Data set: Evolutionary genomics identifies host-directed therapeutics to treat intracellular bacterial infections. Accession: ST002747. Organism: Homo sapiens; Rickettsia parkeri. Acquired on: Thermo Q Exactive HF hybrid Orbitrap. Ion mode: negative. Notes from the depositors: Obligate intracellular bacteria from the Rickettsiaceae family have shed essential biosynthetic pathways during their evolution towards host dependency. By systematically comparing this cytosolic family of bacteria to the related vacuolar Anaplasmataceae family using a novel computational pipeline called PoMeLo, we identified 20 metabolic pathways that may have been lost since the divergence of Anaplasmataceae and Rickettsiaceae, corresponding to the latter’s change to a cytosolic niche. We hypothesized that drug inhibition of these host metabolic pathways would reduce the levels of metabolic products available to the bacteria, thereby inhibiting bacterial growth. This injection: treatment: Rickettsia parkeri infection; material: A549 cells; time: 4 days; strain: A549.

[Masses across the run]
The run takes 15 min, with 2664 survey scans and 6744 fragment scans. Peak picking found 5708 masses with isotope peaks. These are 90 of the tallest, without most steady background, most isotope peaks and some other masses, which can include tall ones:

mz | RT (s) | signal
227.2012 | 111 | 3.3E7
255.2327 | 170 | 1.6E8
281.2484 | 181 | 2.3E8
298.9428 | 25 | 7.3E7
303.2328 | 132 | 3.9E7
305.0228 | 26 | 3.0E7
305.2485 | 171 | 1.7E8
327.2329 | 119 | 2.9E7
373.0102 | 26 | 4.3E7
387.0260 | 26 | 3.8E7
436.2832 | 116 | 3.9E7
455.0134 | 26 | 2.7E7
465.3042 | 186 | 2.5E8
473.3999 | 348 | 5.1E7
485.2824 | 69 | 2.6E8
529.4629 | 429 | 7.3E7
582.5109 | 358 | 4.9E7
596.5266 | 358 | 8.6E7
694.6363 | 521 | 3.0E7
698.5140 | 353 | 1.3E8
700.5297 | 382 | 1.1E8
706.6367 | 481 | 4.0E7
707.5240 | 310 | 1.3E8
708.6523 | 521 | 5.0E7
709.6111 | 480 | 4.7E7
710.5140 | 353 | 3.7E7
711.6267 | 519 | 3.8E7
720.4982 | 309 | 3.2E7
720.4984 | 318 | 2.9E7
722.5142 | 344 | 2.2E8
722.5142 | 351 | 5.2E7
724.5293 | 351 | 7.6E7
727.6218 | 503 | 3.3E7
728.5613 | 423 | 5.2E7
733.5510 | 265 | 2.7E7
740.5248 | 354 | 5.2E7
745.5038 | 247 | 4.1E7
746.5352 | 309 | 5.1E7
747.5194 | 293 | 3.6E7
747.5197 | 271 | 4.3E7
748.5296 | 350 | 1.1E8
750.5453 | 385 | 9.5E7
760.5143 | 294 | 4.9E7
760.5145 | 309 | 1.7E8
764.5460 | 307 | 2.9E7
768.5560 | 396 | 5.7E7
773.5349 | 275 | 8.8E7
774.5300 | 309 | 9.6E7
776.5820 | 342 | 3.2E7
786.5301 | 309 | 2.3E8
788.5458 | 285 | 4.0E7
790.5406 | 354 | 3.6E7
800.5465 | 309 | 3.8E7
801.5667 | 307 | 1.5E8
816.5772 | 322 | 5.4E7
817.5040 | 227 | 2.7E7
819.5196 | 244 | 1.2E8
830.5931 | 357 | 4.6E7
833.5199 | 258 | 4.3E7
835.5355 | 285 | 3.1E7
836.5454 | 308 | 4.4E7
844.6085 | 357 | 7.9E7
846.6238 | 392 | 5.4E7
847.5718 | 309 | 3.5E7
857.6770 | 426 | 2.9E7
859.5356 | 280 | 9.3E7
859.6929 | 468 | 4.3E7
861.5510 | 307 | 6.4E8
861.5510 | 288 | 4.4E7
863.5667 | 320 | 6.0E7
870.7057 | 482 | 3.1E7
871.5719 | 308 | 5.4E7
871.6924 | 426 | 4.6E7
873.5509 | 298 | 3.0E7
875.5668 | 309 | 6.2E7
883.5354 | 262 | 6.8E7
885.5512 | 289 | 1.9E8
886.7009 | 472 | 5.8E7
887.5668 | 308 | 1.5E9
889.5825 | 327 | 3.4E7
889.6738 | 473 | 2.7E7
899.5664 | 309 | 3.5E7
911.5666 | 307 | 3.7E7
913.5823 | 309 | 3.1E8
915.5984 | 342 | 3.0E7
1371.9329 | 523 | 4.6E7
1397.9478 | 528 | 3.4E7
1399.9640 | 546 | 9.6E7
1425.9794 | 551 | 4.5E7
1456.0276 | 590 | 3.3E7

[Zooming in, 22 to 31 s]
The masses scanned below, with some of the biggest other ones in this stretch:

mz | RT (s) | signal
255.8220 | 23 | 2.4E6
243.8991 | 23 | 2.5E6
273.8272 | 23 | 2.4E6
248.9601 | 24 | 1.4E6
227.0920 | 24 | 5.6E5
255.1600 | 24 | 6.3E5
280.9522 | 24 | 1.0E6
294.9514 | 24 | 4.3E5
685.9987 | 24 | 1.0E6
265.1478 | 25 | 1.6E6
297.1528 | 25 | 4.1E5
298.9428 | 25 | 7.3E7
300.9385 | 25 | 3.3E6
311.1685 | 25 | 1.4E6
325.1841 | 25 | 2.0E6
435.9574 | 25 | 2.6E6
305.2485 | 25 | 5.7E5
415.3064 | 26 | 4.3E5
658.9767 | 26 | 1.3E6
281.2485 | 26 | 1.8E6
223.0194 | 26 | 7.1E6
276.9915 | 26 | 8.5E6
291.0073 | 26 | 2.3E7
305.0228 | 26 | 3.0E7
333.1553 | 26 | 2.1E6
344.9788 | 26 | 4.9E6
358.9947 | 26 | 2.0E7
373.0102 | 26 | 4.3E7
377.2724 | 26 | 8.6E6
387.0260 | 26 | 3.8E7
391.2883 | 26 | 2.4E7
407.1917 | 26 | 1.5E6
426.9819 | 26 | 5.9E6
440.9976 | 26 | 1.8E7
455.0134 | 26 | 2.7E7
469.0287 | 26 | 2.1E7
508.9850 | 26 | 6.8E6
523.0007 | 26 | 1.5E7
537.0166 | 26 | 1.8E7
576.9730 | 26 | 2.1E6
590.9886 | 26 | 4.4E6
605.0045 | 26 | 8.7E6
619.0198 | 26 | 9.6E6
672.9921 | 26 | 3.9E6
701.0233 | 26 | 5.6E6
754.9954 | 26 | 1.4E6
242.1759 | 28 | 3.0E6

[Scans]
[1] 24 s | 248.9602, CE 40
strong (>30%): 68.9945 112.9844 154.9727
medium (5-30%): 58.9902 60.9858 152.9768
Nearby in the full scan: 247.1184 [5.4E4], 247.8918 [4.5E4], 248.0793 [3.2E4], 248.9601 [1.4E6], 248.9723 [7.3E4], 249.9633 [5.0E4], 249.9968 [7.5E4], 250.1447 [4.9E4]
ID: Reads as inorganic or metal-containing ion.

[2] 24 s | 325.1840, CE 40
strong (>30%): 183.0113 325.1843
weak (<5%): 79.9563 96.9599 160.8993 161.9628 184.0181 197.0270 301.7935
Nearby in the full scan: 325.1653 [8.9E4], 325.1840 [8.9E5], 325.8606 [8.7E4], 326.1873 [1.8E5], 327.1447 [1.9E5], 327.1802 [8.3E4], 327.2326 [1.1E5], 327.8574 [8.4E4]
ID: Ion C18H29O3S-, likely [M-H]- of C18H30O3S; structure open. Likely class: Benzene and substituted derivatives. This scan alone may not settle the call.
Assigned peaks: 183.0113 C8H7O3S- (C10H22 lost); 197.0270 C9H9O3S- (C9H20 lost); 325.1843 precursor
Chance of each structure for C18H30O3S [M-H]-: 4-dodecan-2-ylbenzenesulfonic acid, CCCCCCCCCCC(C)c1ccc(S(=O)(=O)O)cc1 0.22; 4-dodecan-3-ylbenzenesulfonic acid, CCCCCCCCCC(CC)c1ccc(S(=O)(=O)O)cc1 0.21; Dodecylbenzenesulfonic acid, CCCCCCCCCCCCc1ccc(S(=O)(=O)O)cc1 0.04; not listed 0.53

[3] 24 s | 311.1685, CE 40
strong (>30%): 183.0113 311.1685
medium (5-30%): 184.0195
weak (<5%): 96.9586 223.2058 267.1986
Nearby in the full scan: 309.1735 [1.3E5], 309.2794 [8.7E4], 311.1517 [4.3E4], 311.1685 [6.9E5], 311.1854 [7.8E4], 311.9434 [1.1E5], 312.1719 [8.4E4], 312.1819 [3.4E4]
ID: Ion C17H27O3S-, likely [M-H]- of C17H28O3S; structure open. Likely class: Benzene and substituted derivatives.
Assigned peaks: 183.0113 C8H7O3S- (C9H20 lost); 184.0195 C8H8O3S-•; 223.2058 C15H27O- (C2O2S lost); 311.1685 precursor
Chance of each structure for C17H28O3S [M-H]-: 4-undecan-6-ylbenzenesulfonic acid, CCCCCC(CCCCC)c1ccc(S(=O)(=O)O)cc1 0.07; 4-undecan-3-ylbenzenesulfonic acid, CCCCCCCCC(CC)c1ccc(S(=O)(=O)O)cc1 0.04; C11-LAS, CCCCCCC(CCCC)c1ccc(S(=O)(=O)O)cc1 0.03; not listed 0.86

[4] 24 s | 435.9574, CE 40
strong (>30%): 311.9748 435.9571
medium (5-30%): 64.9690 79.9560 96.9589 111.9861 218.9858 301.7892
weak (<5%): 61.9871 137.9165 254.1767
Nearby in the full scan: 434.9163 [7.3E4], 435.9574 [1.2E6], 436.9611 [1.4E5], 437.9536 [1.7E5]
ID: Reads as inorganic or metal-containing ion.

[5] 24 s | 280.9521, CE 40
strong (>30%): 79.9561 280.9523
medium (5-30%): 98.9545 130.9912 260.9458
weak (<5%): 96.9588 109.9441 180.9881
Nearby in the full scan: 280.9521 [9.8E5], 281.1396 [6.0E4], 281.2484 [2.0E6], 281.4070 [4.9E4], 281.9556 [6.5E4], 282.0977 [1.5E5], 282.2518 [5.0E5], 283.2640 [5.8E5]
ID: Reads as inorganic or metal-containing ion. The spectrum may be mixed.

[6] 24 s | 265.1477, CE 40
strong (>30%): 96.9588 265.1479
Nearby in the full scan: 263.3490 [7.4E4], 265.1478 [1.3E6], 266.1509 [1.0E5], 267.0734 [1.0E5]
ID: Ion formula C12H25O4S-; adduct and structure open. This scan alone may not settle the call.

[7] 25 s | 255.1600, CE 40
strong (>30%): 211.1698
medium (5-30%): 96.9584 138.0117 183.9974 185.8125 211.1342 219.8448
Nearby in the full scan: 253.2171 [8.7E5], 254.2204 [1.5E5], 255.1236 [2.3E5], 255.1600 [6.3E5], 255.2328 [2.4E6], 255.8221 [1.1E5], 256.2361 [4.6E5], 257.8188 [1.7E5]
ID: Ion formula probably C14H23O4-. This scan alone may not settle the call. The spectrum may be mixed.
Assigned peaks: 211.1342 C12H19O3- (C2H4O lost); 211.1698 C13H23O2- (CO2 lost)

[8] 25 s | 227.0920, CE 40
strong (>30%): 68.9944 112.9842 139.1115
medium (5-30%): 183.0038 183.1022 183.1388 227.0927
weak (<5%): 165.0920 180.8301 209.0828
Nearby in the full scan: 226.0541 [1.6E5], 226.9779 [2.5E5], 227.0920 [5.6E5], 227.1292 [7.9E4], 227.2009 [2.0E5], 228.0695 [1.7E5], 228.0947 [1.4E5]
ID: Ion formula C11H15O5-; adduct and structure open. This scan alone may not settle the call. Some main peaks are unassigned, so the spectrum may be mixed.

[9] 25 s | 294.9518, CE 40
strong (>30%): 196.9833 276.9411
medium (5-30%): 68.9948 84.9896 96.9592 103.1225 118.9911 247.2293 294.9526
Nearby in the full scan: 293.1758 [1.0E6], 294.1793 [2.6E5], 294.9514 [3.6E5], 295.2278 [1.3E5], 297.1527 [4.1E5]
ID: Reads as inorganic or metal-containing ion.

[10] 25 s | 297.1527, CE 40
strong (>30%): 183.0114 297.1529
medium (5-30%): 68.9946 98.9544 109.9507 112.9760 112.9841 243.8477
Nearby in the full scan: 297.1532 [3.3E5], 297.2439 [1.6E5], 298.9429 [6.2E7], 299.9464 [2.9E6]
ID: Ion formula probably C16H25O3S-. This scan alone may not settle the call.

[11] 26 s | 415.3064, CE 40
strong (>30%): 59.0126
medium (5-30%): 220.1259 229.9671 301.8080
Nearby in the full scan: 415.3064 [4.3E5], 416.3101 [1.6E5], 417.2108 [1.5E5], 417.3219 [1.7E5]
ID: Ion formula probably C23H43O6-. This scan alone may not settle the call.

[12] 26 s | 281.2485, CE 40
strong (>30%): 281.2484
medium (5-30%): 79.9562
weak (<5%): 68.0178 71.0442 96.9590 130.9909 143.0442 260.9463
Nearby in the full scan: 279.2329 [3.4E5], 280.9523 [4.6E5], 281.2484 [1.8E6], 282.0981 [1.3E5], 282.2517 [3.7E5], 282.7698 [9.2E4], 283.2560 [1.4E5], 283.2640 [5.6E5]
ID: Ion formula probably C18H33O2-. This scan alone may not settle the call.

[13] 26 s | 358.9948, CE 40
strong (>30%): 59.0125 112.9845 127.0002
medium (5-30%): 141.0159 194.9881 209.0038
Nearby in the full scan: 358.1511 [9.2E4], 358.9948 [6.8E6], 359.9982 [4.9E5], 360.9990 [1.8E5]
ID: Likely salt cluster ion: C8H9O8F3Na3-.

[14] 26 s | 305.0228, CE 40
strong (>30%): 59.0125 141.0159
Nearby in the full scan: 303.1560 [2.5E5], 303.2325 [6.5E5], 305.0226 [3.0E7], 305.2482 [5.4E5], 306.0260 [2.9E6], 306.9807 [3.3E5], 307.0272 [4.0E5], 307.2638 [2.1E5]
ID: Likely salt cluster ion: C8H12O8Na3-.

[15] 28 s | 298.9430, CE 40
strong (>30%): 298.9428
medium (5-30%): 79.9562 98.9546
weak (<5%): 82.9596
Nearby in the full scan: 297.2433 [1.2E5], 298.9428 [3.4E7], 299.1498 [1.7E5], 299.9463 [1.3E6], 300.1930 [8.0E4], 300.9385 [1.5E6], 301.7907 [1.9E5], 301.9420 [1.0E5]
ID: Reads as inorganic or metal-containing ion.

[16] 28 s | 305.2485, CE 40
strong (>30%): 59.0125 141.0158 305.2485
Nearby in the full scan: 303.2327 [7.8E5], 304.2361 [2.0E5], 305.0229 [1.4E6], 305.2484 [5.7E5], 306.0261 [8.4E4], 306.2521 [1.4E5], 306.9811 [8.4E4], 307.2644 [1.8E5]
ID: Ion formula probably C20H33O2-. This scan alone may not settle the call. The spectrum may be mixed.

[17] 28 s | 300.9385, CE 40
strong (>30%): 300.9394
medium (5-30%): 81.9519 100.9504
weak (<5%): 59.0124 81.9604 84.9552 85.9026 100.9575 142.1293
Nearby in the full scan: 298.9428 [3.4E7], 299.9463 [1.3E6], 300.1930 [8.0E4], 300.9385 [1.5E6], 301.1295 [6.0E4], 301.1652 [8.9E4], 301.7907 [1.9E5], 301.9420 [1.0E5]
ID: Reads as inorganic or metal-containing ion.

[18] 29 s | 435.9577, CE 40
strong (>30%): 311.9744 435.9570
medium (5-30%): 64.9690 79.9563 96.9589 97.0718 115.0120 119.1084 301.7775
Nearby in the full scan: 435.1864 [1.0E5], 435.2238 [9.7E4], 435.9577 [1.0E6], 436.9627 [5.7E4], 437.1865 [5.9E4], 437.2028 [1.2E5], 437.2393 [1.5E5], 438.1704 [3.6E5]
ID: Reads as inorganic or metal-containing ion.

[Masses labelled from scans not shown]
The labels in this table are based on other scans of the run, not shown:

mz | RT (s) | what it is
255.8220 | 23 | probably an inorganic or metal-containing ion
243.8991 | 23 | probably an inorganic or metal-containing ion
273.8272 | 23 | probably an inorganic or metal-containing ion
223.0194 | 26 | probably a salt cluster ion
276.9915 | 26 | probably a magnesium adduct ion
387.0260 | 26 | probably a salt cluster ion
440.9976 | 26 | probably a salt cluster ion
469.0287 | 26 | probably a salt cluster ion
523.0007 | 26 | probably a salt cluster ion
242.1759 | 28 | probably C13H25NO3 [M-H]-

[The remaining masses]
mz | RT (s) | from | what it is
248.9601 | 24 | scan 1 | probably an inorganic or metal-containing ion
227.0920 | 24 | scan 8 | probably C11H15O5- (the spectrum may be mixed)
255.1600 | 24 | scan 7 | tentatively C14H23O4- (the spectrum may be mixed)
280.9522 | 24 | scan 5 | probably an inorganic or metal-containing ion
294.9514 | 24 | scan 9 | probably an inorganic or metal-containing ion
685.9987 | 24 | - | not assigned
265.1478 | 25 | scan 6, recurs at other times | probably C12H25O4S- (perhaps background, or a peak's tail)
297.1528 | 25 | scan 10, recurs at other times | tentatively C16H25O3S- (perhaps background, or a peak's tail)
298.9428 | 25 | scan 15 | probably an inorganic or metal-containing ion
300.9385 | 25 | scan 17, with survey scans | probably an isotope peak of 298.9428
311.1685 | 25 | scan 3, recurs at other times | probably C17H28O3S [M-H]- (perhaps background, or a peak's tail)
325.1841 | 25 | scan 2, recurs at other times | probably C18H30O3S [M-H]- (perhaps background, or a peak's tail)
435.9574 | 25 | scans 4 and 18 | probably an inorganic or metal-containing ion
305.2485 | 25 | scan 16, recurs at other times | tentatively C20H33O2- (the spectrum may be mixed) (perhaps background, or a peak's tail)
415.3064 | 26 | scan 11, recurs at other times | tentatively C23H43O6- (perhaps background, or a peak's tail)
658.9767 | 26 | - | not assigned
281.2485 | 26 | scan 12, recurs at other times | tentatively C18H33O2- (perhaps background, or a peak's tail)
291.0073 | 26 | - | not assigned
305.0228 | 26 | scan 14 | probably a salt cluster ion
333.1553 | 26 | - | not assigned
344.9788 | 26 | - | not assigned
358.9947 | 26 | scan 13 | probably a salt cluster ion
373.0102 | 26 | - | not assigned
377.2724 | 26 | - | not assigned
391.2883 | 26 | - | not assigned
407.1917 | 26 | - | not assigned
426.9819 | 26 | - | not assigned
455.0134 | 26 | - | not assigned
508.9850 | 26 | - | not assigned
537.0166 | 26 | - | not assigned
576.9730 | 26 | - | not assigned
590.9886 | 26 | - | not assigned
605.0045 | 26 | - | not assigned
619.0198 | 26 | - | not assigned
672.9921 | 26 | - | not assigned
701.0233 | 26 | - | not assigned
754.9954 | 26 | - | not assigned